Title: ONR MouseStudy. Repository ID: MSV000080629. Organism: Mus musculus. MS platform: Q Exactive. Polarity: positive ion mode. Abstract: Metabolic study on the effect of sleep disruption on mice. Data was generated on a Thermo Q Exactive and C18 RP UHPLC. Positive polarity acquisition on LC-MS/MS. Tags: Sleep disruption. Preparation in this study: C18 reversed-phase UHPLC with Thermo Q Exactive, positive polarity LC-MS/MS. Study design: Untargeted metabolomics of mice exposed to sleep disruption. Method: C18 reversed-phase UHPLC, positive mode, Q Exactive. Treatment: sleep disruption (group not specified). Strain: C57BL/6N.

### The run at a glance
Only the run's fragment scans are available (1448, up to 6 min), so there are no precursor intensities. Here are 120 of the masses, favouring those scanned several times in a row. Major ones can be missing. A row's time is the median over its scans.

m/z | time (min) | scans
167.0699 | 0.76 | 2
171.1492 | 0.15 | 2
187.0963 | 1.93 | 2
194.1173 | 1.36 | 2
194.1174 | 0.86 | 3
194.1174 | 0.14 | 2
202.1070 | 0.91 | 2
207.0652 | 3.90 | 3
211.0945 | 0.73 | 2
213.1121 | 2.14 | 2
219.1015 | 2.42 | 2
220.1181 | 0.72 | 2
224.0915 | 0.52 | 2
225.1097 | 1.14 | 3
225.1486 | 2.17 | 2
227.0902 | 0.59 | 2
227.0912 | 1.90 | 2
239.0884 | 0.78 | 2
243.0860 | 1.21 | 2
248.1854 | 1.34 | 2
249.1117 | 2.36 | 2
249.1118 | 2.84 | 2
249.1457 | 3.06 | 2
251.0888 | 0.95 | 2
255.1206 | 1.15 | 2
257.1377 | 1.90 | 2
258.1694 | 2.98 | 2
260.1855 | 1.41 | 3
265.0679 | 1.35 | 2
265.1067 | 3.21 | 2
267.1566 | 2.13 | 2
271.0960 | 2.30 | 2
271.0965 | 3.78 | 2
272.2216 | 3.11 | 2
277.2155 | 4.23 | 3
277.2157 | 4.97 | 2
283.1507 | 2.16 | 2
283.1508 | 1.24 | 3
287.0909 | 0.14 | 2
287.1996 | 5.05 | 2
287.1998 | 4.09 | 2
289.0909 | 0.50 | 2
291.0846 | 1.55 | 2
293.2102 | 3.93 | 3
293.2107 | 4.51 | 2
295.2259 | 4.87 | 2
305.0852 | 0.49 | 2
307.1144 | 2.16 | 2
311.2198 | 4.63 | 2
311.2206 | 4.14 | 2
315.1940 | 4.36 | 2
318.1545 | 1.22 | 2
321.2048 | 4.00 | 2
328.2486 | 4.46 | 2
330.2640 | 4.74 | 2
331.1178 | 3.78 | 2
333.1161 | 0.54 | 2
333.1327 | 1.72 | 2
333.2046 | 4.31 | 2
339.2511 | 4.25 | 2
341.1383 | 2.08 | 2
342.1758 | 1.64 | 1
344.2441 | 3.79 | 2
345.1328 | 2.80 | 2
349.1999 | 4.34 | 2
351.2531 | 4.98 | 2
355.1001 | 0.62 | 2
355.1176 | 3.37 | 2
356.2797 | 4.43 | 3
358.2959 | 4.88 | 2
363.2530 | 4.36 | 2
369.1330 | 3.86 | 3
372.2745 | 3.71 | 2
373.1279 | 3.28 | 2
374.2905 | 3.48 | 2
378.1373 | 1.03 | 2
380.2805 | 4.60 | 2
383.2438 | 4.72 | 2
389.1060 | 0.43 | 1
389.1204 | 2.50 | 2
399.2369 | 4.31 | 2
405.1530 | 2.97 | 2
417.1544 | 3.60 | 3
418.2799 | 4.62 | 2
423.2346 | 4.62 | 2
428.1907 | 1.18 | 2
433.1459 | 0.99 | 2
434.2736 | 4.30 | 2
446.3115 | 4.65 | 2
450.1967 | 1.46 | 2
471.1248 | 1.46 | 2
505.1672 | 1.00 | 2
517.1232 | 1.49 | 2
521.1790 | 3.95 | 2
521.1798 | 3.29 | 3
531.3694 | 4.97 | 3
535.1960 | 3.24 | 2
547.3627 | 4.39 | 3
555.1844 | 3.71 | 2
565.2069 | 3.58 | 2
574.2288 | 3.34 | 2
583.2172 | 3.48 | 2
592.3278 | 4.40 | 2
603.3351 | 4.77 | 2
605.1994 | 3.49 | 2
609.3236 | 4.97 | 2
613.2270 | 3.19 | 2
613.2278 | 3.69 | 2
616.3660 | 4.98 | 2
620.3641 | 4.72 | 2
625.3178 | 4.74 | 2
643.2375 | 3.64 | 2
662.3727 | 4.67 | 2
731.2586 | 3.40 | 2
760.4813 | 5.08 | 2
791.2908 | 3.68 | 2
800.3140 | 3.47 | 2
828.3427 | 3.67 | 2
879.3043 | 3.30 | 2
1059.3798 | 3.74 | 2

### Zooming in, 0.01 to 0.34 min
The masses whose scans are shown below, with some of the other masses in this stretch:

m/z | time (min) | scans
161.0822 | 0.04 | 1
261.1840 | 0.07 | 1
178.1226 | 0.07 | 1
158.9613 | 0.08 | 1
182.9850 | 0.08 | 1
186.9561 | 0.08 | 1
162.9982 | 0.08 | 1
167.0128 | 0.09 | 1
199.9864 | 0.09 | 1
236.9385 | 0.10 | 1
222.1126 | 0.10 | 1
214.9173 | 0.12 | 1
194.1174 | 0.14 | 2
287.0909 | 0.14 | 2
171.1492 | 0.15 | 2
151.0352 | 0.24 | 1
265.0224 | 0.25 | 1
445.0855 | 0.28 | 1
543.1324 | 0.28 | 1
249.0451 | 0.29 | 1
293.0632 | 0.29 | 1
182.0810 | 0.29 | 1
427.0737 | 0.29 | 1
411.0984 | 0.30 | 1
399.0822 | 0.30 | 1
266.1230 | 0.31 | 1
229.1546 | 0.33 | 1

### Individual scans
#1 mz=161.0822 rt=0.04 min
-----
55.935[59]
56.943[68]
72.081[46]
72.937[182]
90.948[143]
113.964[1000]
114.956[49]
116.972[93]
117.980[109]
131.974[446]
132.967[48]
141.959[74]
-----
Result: Reads as inorganic or metal-containing ion. Estimated probability 0.80.

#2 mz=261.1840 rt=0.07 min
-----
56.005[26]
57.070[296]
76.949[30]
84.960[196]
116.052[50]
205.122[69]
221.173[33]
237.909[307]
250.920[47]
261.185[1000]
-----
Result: Ion formula probably C17H25O2+. This scan alone may not settle the call.

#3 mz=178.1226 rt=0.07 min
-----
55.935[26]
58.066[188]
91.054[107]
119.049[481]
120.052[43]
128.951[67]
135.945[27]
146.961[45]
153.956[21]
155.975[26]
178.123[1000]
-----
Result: [M]+ of C11H16NO; a weak lead is trimethyl(phenacyl)azanium, C[N+](C)(C)CC(=O)c1ccccc1 or something close to it. Estimated probability 0.51.
Candidates for C11H16NO [M]+, with the chance of each:
  trimethyl(phenacyl)azanium, C[N+](C)(C)CC(=O)c1ccccc1 (0.44)
  none of these (0.56)
Assigned peaks:
  58.066 = C3H8N+
  91.054 = C7H7+ (C4H9NO lost)
  119.049 = C8H7O+ (C3H9N lost)
  178.123 = precursor

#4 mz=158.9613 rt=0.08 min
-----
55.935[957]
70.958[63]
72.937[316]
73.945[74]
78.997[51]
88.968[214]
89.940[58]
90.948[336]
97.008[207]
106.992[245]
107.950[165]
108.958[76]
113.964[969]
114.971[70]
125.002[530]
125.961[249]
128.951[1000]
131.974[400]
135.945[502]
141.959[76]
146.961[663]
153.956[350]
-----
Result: Reads as salt cluster ion. Estimated probability 0.80.

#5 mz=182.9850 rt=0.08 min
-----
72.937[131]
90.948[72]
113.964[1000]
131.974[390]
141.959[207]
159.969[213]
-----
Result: Reads as inorganic or metal-containing ion. Estimated probability 0.80.

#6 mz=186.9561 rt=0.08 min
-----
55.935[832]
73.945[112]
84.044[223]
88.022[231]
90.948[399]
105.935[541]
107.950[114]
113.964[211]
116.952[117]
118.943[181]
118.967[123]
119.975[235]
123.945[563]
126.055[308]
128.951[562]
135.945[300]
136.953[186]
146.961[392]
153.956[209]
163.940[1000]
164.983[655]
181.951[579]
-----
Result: Reads as inorganic or metal-containing ion. Estimated probability 0.80.

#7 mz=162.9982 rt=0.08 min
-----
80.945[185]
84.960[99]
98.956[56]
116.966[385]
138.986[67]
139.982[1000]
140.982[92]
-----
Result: Reads as inorganic or metal-containing ion. Estimated probability 0.80.

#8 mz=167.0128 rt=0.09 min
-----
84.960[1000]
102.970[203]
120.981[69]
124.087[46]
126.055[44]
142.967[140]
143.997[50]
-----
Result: Reads as calcium adduct ion (CaC5H7N2O2+). Estimated probability 0.86.

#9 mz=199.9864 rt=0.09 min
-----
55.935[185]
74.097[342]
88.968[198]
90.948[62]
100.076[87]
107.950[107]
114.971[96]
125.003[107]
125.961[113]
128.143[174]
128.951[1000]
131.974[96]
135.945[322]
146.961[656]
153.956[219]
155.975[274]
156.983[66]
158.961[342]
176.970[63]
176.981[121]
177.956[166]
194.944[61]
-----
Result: Reads as inorganic or metal-containing ion. Estimated probability 0.80.

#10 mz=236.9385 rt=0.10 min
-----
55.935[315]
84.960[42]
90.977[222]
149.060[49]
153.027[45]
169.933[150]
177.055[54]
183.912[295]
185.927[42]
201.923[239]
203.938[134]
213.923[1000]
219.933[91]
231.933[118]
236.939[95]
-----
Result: Reads as inorganic or metal-containing ion. Estimated probability 0.80.

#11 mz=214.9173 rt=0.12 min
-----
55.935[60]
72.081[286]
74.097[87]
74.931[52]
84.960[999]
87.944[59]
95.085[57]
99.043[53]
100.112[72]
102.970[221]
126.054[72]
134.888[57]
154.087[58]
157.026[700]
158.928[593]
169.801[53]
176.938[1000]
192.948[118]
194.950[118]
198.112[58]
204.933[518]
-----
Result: Reads as inorganic or metal-containing ion. Estimated probability 0.80.

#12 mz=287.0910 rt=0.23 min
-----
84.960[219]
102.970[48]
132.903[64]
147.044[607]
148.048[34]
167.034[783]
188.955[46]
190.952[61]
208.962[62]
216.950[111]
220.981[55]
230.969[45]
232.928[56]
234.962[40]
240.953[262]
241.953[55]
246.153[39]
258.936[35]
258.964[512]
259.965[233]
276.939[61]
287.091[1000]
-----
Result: [M+H]+ of C16H14O5; best candidate, uncertain: Sakuranetin, COc1cc(O)c2c(c1)OC(c1ccc(O)cc1)CC2=O. Estimated probability 0.56. Class: Flavonoids.
Candidates for C16H14O5 [M+H]+, with the chance of each:
  Sakuranetin, COc1cc(O)c2c(c1)OC(c1ccc(O)cc1)CC2=O (0.56)
  COc1cc(O)cc2c1C(=O)CC(c1ccc(O)cc1)O2 (0.05)
  Poriol, Cc1c(O)cc2c(c1O)C(=O)CC(c1ccc(O)cc1)O2 (0.05)
  Helichrysetin, COc1cc(O)cc(O)c1C(=O)C=Cc1ccc(O)cc1 (0.03)
  none of these (0.31)
Assigned peaks:
  147.044 = C9H7O2+
  167.034 = C8H7O4+
  287.091 = precursor

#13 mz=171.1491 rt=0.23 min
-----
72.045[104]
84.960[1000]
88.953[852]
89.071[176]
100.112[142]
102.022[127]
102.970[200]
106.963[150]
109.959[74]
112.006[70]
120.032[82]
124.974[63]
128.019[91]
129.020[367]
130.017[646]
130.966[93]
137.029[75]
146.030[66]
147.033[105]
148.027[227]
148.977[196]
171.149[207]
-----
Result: Ion formula C9H19N2O+; adduct and structure open. This scan alone may not settle the call. Some main peaks are unassigned, so the spectrum may be mixed.

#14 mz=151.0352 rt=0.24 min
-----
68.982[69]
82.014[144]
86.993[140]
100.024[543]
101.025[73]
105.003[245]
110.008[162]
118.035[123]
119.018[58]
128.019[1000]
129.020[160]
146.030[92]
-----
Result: Reads as magnesium adduct ion (MgC5H7N2O2+). Estimated probability 0.79.

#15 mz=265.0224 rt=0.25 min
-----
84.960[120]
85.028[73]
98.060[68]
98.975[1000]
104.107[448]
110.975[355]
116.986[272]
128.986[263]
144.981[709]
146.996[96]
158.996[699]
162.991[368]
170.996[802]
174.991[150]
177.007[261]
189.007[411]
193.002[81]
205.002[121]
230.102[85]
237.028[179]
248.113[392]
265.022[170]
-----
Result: Reads as calcium adduct ion (CaC7H13O8+). Estimated probability 0.97.

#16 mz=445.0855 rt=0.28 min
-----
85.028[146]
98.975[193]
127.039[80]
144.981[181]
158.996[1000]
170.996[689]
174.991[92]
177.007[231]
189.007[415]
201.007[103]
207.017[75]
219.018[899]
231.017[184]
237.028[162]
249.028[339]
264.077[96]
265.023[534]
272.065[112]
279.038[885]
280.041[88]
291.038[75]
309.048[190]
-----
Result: Formula candidates: C11H27O14P2+, score 0.10. Neutral losses: C6H12O6 to 265.023. Low-mass fragments fit 85.028 C4H5O2+.

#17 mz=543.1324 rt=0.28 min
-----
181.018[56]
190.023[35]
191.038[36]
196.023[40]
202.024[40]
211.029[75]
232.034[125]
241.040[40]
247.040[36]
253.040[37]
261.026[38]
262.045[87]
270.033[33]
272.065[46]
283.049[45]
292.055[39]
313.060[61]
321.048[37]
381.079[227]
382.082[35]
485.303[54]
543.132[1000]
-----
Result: Ion C21H28NaO15+, likely [M+Na]+ of C21H28O15; structure open. This scan alone may not settle the call. Estimated probability 0.88.
Assigned peaks:
  190.023 = C8H7NaO4+•
  202.024 = C9H7NaO4+•
  232.034 = C10H9NaO5+•
  262.045 = C11H11NaO6+•
  270.033 = C9H11NaO8+•
  272.065 = C13H13NaO5+•
  292.055 = C12H13NaO7+•
  381.079 = C15H18NaO10+
  543.132 = precursor

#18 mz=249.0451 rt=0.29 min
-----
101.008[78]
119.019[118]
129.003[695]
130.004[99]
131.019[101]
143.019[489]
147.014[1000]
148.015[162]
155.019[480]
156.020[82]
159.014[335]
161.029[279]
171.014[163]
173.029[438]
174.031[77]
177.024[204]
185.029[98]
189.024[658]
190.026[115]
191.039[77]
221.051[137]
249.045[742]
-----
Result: Neutral losses: CO to 221.051, C2H4O2 to 189.024.

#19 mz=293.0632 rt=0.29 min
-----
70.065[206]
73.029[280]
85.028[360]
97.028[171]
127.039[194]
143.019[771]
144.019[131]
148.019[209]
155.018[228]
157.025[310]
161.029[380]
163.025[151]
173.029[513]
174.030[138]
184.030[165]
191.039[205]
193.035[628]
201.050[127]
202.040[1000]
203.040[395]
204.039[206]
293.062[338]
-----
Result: Low-mass fragments fit 85.028 C4H5O2+, 73.029 C3H5O2+, 70.065 C4H8N+.

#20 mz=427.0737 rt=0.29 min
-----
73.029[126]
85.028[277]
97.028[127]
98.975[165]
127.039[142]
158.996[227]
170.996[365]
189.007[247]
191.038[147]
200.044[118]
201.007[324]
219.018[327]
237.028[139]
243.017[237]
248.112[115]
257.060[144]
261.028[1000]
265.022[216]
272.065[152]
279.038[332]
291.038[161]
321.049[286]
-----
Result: Formula candidates: C16H19N4O6S2+, score 0.21. Neutral losses: C6H10O5 to 265.022. Low-mass fragments fit 85.028 C4H5O2+, 73.029 C3H5O2+.

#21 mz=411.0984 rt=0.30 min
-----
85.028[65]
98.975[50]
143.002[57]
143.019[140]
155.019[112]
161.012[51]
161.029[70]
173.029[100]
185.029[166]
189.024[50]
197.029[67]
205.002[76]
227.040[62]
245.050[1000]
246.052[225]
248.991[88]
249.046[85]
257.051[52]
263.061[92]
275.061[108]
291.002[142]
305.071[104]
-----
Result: Formula candidates: C19H20N2NaO5S+, score 0.11. Low-mass fragments fit 85.028 C4H5O2+.

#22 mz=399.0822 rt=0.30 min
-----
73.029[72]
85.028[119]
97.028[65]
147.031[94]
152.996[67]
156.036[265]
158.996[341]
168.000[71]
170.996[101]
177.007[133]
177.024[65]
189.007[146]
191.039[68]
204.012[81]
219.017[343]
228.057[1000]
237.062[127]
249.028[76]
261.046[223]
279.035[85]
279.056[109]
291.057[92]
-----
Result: Low-mass fragments fit 85.028 C4H5O2+, 73.029 C3H5O2+.

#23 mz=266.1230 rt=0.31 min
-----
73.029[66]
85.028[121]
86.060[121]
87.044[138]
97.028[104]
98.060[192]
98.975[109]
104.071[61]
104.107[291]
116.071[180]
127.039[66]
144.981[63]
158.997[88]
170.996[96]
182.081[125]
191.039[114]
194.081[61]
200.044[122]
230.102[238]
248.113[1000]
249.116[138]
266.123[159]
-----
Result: Ion C10H20NO7+, likely [M+H]+ of C10H19NO7; structure open. Estimated probability 0.94. Class: Carboxylic acids and derivatives.
Candidates for C10H19NO7 [M+H]+, with the chance of each:
  1-[(3-carboxypropyl)amino]-1-deoxy-fructofuranose, O=C(O)CCCNCC1(O)OC(CO)C(O)C1O (0.30)
  O=C(O)CCCNCC1(O)OCC(O)C(O)C1O (0.09)
  O=C(O)CCCNC1C(O)OC(CO)C(O)C1O (0.06)
  O=C(O)CCCNCC(=O)C(O)C(O)C(O)CO (0.04)
  O=C(O)CCCNCC1OC(O)(CO)C(O)C1O (0.03)
  none of these (0.48)
Assigned peaks:
  73.029 = C3H5O2+
  85.028 = C4H5O2+
  86.060 = C4H8NO+
  87.044 = C4H7O2+
  97.028 = C5H5O2+
  98.060 = C5H8NO+
  104.071 = C4H10NO2+
  104.107 = C5H14NO+
  116.071 = C5H10NO2+
  127.039 = C6H7O3+
  182.081 = C9H12NO3+
  194.081 = C10H12NO3+
  230.102 = C10H16NO5+ (2 H2O lost)
  248.113 = C10H18NO6+ (H2O lost)
  266.123 = precursor

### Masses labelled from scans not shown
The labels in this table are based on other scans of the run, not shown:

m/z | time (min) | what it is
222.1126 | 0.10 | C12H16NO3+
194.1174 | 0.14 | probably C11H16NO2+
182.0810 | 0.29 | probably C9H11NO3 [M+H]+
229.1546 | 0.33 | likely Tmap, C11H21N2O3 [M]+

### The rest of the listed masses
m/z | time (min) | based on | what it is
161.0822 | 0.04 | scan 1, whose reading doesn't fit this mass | unknown
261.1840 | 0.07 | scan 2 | tentatively C17H25O2+
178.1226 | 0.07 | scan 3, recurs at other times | tentatively trimethyl(phenacyl)azanium or an isomer, C11H16NO [M]+ (perhaps background, or a peak's tail)
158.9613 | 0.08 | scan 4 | probably a salt cluster ion
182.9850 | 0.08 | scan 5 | probably an inorganic or metal-containing ion
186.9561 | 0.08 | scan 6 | probably an inorganic or metal-containing ion
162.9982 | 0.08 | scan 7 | probably an inorganic or metal-containing ion
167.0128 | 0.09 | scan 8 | probably a calcium adduct ion
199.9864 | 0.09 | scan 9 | probably an inorganic or metal-containing ion
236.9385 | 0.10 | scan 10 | probably an inorganic or metal-containing ion
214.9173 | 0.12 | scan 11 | probably an inorganic or metal-containing ion
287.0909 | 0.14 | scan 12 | tentatively Sakuranetin, C16H14O5 [M+H]+
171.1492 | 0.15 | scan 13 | probably C9H19N2O+ (the spectrum may be mixed)
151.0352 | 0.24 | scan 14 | probably a magnesium adduct ion
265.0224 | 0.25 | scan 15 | probably a calcium adduct ion
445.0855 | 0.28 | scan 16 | unknown
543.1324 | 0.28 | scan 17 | probably C21H28O15 [M+Na]+
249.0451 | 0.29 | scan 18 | unknown
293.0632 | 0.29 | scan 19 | unknown
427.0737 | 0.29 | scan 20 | unknown
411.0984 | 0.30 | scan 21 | unknown
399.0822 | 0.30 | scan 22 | unknown
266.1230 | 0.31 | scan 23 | probably C10H19NO7 [M+H]+